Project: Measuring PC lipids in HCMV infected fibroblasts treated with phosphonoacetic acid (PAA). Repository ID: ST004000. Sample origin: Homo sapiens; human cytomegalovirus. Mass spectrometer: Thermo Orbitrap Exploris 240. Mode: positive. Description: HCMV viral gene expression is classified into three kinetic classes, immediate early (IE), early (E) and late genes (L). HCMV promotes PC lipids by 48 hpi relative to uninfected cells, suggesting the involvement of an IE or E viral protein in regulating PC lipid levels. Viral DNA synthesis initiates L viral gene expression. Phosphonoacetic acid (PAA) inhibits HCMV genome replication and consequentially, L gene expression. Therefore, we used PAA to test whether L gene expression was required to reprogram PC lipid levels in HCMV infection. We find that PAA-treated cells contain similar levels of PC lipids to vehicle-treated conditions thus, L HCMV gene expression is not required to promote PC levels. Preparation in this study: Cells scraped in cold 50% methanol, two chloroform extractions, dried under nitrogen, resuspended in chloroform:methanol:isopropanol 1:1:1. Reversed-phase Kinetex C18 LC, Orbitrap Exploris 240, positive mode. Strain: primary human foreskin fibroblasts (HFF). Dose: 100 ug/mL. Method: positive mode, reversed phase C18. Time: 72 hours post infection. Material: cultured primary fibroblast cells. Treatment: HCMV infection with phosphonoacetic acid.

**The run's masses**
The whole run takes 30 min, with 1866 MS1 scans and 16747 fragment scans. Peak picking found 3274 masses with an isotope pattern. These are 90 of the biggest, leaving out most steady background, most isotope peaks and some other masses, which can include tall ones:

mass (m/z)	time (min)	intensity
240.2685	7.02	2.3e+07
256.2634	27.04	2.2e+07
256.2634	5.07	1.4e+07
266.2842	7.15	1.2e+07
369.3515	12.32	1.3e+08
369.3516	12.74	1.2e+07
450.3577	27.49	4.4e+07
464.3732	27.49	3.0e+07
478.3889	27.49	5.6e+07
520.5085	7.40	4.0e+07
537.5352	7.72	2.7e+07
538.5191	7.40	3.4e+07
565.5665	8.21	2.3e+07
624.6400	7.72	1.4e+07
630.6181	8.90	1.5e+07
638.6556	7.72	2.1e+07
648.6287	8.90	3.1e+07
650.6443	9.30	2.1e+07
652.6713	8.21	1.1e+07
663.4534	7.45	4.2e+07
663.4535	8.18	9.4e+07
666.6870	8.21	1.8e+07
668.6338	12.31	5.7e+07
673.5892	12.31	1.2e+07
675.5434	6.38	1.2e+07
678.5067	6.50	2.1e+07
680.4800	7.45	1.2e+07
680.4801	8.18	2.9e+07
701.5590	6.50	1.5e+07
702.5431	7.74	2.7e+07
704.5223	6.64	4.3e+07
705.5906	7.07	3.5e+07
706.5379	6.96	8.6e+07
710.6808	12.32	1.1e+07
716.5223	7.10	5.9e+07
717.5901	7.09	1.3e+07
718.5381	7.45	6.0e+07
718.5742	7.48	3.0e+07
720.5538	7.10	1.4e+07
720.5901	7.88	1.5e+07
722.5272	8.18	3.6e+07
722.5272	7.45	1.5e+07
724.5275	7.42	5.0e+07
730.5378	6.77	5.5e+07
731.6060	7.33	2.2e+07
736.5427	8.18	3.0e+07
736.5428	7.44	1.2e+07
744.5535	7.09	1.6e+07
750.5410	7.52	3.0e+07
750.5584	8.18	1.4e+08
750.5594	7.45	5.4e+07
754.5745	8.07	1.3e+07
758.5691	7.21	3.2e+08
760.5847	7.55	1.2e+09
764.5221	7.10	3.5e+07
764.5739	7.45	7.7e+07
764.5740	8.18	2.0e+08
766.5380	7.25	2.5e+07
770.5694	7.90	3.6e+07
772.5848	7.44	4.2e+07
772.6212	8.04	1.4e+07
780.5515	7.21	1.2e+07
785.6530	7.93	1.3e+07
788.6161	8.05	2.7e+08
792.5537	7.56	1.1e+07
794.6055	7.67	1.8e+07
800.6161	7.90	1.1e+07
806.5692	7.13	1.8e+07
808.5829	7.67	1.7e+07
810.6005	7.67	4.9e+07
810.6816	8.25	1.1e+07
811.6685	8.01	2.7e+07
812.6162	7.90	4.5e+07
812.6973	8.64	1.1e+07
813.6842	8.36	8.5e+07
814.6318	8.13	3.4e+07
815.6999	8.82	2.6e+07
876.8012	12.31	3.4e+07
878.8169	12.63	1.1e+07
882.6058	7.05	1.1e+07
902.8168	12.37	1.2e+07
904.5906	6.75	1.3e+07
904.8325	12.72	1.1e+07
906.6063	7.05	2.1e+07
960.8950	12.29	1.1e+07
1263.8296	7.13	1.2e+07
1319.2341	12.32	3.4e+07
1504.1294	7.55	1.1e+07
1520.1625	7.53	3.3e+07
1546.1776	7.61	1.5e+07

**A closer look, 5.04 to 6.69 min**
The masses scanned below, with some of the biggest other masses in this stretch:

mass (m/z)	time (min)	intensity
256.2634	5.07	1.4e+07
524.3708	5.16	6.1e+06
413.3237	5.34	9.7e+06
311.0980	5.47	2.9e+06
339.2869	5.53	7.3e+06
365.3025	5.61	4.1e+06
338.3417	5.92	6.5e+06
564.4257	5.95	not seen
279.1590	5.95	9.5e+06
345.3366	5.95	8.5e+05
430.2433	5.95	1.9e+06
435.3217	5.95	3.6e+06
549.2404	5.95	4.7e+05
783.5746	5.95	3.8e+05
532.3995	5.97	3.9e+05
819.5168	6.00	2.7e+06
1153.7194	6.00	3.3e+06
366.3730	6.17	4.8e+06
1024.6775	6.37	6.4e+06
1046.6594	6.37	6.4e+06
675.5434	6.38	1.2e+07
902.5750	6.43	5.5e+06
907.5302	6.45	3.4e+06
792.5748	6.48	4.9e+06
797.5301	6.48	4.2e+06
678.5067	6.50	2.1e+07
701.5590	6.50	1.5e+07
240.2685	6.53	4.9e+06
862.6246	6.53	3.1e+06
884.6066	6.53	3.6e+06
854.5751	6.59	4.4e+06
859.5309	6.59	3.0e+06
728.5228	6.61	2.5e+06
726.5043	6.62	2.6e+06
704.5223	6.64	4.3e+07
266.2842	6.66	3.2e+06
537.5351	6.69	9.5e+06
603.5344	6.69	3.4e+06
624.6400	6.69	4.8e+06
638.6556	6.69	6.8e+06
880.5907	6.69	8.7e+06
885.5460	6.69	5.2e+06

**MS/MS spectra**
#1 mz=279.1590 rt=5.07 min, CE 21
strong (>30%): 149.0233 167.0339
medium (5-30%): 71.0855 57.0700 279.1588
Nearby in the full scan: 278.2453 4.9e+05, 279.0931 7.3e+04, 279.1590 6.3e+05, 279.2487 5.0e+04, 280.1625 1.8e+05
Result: [M+H]+ of C16H22O4; best candidate, uncertain: MEHP, CCCCC(CC)COC(=O)c1ccccc1C(=O)O. Likely class: Benzene and substituted derivatives.
Fragment ions:
  m/z 57.0700 C4H9+
  m/z 71.0855 C5H11+
  m/z 149.0233 C8H5O3+
  m/z 167.0339 C8H7O4+
  m/z 279.1588 precursor
Candidates for C16H22O4 [M+H]+, with the chance of each:
  MEHP, CCCCC(CC)COC(=O)c1ccccc1C(=O)O 0.67
  Octyl hydrogen phthalate, CCCCCCCCOC(=O)c1ccccc1C(=O)O 0.04
  other 0.29

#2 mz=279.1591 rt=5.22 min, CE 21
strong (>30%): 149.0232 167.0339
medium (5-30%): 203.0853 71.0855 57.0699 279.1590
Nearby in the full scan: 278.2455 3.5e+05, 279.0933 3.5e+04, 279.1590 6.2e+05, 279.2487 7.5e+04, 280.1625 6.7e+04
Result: [M+H]+ of C16H22O4; best candidate, uncertain: MEHP, CCCCC(CC)COC(=O)c1ccccc1C(=O)O. Likely class: Benzene and substituted derivatives.
Fragment ions:
  m/z 57.0699 C4H9+
  m/z 71.0855 C5H11+
  m/z 149.0232 C8H5O3+
  m/z 167.0339 C8H7O4+
  m/z 279.1590 precursor
Candidates for C16H22O4 [M+H]+, with the chance of each:
  MEHP, CCCCC(CC)COC(=O)c1ccccc1C(=O)O 0.67
  Octyl hydrogen phthalate, CCCCCCCCOC(=O)c1ccccc1C(=O)O 0.04
  other 0.29

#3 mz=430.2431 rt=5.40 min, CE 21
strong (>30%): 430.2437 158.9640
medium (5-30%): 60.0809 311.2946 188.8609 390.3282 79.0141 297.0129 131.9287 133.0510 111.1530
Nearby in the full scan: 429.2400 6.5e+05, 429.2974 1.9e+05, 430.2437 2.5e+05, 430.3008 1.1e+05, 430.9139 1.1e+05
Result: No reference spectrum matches. Formula: undetermined. The spectrum may be mixed.

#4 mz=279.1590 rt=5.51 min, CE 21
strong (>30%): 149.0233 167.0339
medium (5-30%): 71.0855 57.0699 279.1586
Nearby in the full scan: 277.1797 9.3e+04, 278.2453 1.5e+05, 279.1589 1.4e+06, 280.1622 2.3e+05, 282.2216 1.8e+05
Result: [M+H]+ of C16H22O4; best candidate, uncertain: MEHP, CCCCC(CC)COC(=O)c1ccccc1C(=O)O.
Fragment ions:
  m/z 57.0699 C4H9+
  m/z 71.0855 C5H11+
  m/z 149.0233 C8H5O3+
  m/z 167.0339 C8H7O4+
  m/z 279.1586 precursor
Candidates for C16H22O4 [M+H]+, with the chance of each:
  MEHP, CCCCC(CC)COC(=O)c1ccccc1C(=O)O 0.67
  Octyl hydrogen phthalate, CCCCCCCCOC(=O)c1ccccc1C(=O)O 0.04
  other 0.29

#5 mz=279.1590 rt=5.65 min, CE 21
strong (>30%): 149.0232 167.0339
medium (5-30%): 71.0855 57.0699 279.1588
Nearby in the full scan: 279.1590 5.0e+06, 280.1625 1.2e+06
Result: [M+H]+ of C16H22O4; best candidate, uncertain: MEHP, CCCCC(CC)COC(=O)c1ccccc1C(=O)O. Likely class: Benzene and substituted derivatives.
Fragment ions:
  m/z 57.0699 C4H9+
  m/z 71.0855 C5H11+
  m/z 149.0232 C8H5O3+
  m/z 167.0339 C8H7O4+
  m/z 279.1588 precursor
Candidates for C16H22O4 [M+H]+, with the chance of each:
  MEHP, CCCCC(CC)COC(=O)c1ccccc1C(=O)O 0.67
  Octyl hydrogen phthalate, CCCCCCCCOC(=O)c1ccccc1C(=O)O 0.04
  other 0.29

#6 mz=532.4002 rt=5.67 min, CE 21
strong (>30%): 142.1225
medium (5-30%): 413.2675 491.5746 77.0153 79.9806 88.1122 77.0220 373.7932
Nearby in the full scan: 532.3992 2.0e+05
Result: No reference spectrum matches. Tentative formulas, best first: C32H54NO5+, score 0.25.

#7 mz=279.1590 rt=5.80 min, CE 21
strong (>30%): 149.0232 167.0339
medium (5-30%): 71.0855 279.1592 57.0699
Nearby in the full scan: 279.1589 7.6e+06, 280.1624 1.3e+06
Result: [M+H]+ of C16H22O4; best candidate, uncertain: MEHP, CCCCC(CC)COC(=O)c1ccccc1C(=O)O. Likely class: Benzene and substituted derivatives.
Fragment ions:
  m/z 57.0699 C4H9+
  m/z 71.0855 C5H11+
  m/z 149.0232 C8H5O3+
  m/z 167.0339 C8H7O4+
  m/z 279.1592 precursor
Candidates for C16H22O4 [M+H]+, with the chance of each:
  MEHP, CCCCC(CC)COC(=O)c1ccccc1C(=O)O 0.67
  Octyl hydrogen phthalate, CCCCCCCCOC(=O)c1ccccc1C(=O)O 0.04
  other 0.29

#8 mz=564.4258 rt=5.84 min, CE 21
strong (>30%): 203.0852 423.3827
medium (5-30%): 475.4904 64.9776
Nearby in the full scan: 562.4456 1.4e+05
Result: Tentative composition C33H58NO6+.
Fragment ions:
  m/z 203.0852 C16H11+
  m/z 423.3827 C27H51O3+

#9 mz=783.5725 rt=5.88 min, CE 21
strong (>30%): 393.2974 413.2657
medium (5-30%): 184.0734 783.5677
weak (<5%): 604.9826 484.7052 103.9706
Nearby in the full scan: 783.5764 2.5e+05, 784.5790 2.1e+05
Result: Ion C46H80NaO8+, likely [M+Na]+ of C46H80O8; structure open.
Fragment ions:
  m/z 393.2974 C22H42NaO4+
  m/z 413.2657 C24H38NaO4+
  m/z 783.5677 precursor

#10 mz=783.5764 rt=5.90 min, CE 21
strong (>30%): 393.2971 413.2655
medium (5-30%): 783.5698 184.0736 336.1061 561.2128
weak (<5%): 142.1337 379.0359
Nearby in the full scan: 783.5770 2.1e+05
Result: Ion C46H80NaO8+, likely [M+Na]+ of C46H80O8; structure open.
Fragment ions:
  m/z 393.2971 C22H42NaO4+
  m/z 413.2655 C24H38NaO4+
  m/z 783.5698 precursor

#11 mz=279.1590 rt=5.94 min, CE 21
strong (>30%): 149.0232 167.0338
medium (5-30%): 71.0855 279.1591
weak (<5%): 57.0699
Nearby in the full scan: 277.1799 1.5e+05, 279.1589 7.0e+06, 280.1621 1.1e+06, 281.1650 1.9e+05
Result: Ion formula C16H23O4+; adduct and structure open.
Fragment ions:
  m/z 57.0699 C4H9+
  m/z 71.0855 C5H11+
  m/z 149.0232 C8H5O3+
  m/z 167.0338 C8H7O4+
  m/z 279.1591 precursor

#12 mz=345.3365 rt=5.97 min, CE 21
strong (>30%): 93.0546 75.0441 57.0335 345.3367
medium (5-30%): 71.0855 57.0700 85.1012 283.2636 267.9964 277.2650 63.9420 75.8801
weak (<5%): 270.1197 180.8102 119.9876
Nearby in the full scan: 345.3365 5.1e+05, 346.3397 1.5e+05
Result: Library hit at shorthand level: MG O-18:0 | C21H44O3 | [M+H]+. Class: ether monoacylglycerol.
Fragment ions:
  m/z 57.0335 C3H5O+
  m/z 57.0700 C4H9+
  m/z 71.0855 C5H11+
  m/z 75.0441 C3H7O2+
  m/z 85.1012 C6H13+
  m/z 93.0546 C3H9O3+
  m/z 345.3367 precursor

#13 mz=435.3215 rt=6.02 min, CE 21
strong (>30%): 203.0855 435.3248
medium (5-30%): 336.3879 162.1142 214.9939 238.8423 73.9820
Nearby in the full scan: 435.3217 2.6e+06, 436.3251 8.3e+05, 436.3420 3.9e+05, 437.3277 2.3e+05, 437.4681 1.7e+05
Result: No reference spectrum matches. Tentative formulas, best first: C25H43N2O4+, score 0.09.

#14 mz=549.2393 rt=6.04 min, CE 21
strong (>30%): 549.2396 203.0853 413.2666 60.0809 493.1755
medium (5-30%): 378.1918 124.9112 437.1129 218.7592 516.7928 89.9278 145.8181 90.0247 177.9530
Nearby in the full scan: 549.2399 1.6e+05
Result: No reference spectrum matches. Formula: undetermined. Mass differences fit C4H8 to 493.1755.

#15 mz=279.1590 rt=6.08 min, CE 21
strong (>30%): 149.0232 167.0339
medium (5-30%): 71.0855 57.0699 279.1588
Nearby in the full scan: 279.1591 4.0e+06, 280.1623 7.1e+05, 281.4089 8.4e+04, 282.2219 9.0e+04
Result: [M+H]+ of C16H22O4; best candidate, uncertain: MEHP, CCCCC(CC)COC(=O)c1ccccc1C(=O)O. Likely class: Benzene and substituted derivatives.
Fragment ions:
  m/z 57.0699 C4H9+
  m/z 71.0855 C5H11+
  m/z 149.0232 C8H5O3+
  m/z 167.0339 C8H7O4+
  m/z 279.1588 precursor
Candidates for C16H22O4 [M+H]+, with the chance of each:
  MEHP, CCCCC(CC)COC(=O)c1ccccc1C(=O)O 0.67
  Octyl hydrogen phthalate, CCCCCCCCOC(=O)c1ccccc1C(=O)O 0.04
  other 0.29

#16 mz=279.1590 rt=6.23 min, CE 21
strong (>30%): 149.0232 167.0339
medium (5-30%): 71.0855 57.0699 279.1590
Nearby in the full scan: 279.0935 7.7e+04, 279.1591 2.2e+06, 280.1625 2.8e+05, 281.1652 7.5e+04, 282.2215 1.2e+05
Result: [M+H]+ of C16H22O4; best candidate, uncertain: MEHP, CCCCC(CC)COC(=O)c1ccccc1C(=O)O. Likely class: Benzene and substituted derivatives.
Fragment ions:
  m/z 57.0699 C4H9+
  m/z 71.0855 C5H11+
  m/z 149.0232 C8H5O3+
  m/z 167.0339 C8H7O4+
  m/z 279.1590 precursor
Candidates for C16H22O4 [M+H]+, with the chance of each:
  MEHP, CCCCC(CC)COC(=O)c1ccccc1C(=O)O 0.67
  Octyl hydrogen phthalate, CCCCCCCCOC(=O)c1ccccc1C(=O)O 0.04
  other 0.29

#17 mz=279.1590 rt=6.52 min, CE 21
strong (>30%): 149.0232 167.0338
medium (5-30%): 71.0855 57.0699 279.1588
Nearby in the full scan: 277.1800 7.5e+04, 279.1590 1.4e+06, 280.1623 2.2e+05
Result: [M+H]+ of C16H22O4; best candidate, uncertain: MEHP, CCCCC(CC)COC(=O)c1ccccc1C(=O)O.
Fragment ions:
  m/z 57.0699 C4H9+
  m/z 71.0855 C5H11+
  m/z 149.0232 C8H5O3+
  m/z 167.0338 C8H7O4+
  m/z 279.1588 precursor
Candidates for C16H22O4 [M+H]+, with the chance of each:
  MEHP, CCCCC(CC)COC(=O)c1ccccc1C(=O)O 0.67
  Octyl hydrogen phthalate, CCCCCCCCOC(=O)c1ccccc1C(=O)O 0.04
  other 0.29

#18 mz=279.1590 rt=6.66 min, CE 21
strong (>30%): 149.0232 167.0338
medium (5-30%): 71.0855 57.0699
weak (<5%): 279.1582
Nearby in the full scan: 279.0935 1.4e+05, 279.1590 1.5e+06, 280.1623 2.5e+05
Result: [M+H]+ of C16H22O4; best candidate, uncertain: MEHP, CCCCC(CC)COC(=O)c1ccccc1C(=O)O. Likely class: Benzene and substituted derivatives.
Fragment ions:
  m/z 57.0699 C4H9+
  m/z 71.0855 C5H11+
  m/z 149.0232 C8H5O3+
  m/z 167.0338 C8H7O4+
  m/z 279.1582 precursor
Candidates for C16H22O4 [M+H]+, with the chance of each:
  MEHP, CCCCC(CC)COC(=O)c1ccccc1C(=O)O 0.67
  Octyl hydrogen phthalate, CCCCCCCCOC(=O)c1ccccc1C(=O)O 0.04
  other 0.29

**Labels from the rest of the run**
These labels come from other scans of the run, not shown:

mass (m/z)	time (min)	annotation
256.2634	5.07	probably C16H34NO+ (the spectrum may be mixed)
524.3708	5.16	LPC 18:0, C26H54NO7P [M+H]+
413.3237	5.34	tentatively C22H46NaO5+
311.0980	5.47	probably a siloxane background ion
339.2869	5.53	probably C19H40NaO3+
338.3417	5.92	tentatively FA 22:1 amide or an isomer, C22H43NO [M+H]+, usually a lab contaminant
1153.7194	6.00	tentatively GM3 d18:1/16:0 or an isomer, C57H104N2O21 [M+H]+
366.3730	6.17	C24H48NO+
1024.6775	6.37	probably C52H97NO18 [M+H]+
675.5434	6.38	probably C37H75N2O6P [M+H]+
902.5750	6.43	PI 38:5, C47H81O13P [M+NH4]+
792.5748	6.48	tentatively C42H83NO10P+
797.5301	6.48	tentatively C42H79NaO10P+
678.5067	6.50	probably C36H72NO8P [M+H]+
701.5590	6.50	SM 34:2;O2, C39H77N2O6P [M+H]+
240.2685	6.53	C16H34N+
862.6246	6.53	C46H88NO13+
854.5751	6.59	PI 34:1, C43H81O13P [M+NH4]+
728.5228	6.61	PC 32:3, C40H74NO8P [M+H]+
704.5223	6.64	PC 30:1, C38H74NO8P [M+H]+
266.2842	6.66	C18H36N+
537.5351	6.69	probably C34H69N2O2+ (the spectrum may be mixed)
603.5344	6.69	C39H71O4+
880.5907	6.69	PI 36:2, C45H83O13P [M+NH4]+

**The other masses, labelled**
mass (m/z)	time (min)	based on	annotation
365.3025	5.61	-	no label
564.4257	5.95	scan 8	tentatively C33H58NO6+ (not in the survey scan, so doubtful)
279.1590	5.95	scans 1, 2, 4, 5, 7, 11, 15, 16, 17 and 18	tentatively MEHP, C16H22O4 [M+H]+, usually a lab contaminant
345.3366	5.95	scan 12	putatively MG O-18:0, C21H44O3 [M+H]+
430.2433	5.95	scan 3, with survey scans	probably an isotope peak of 429.2401
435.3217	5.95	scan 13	no label
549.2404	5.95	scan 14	no label
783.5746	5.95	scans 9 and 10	probably C46H80O8 [M+Na]+
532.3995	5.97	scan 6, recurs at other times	no label (perhaps background, or a peak's tail)
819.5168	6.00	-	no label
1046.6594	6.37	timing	probably [M+Na]+ of the molecule that gives 1024.6775 (C52H97NO18)
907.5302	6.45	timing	probably [M+Na]+ of the molecule that gives 902.5750 (PI 38:5)
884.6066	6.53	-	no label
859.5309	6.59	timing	probably [M+Na]+ of the molecule that gives 854.5751 (PI 34:1)
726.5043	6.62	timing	probably [M+Na]+ of the molecule that gives 704.5223 (PC 30:1)
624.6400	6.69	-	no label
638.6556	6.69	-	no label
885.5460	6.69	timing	probably [M+Na]+ of the molecule that gives 880.5907 (PI 36:2)

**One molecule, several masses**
- At 6.37 min, 2 masses probably come from one molecule, C52H97NO18: 1024.6775 [M+H]+ and 1046.6594 [M+Na]+.
- At 6.43 min, 2 masses probably come from one molecule, PI 38:5 (C47H81O13P): 902.5750 [M+NH4]+ and 907.5302 [M+Na]+.
- At 6.59 min, 2 masses probably come from one molecule, PI 34:1 (C43H81O13P): 854.5751 [M+NH4]+ and 859.5309 [M+Na]+.
- At 6.64 min, 2 masses probably come from one molecule, PC 30:1 (C38H74NO8P): 704.5223 [M+H]+ and 726.5043 [M+Na]+.
- At 6.69 min, 2 masses probably come from one molecule, PI 36:2 (C45H83O13P): 880.5907 [M+NH4]+ and 885.5460 [M+Na]+.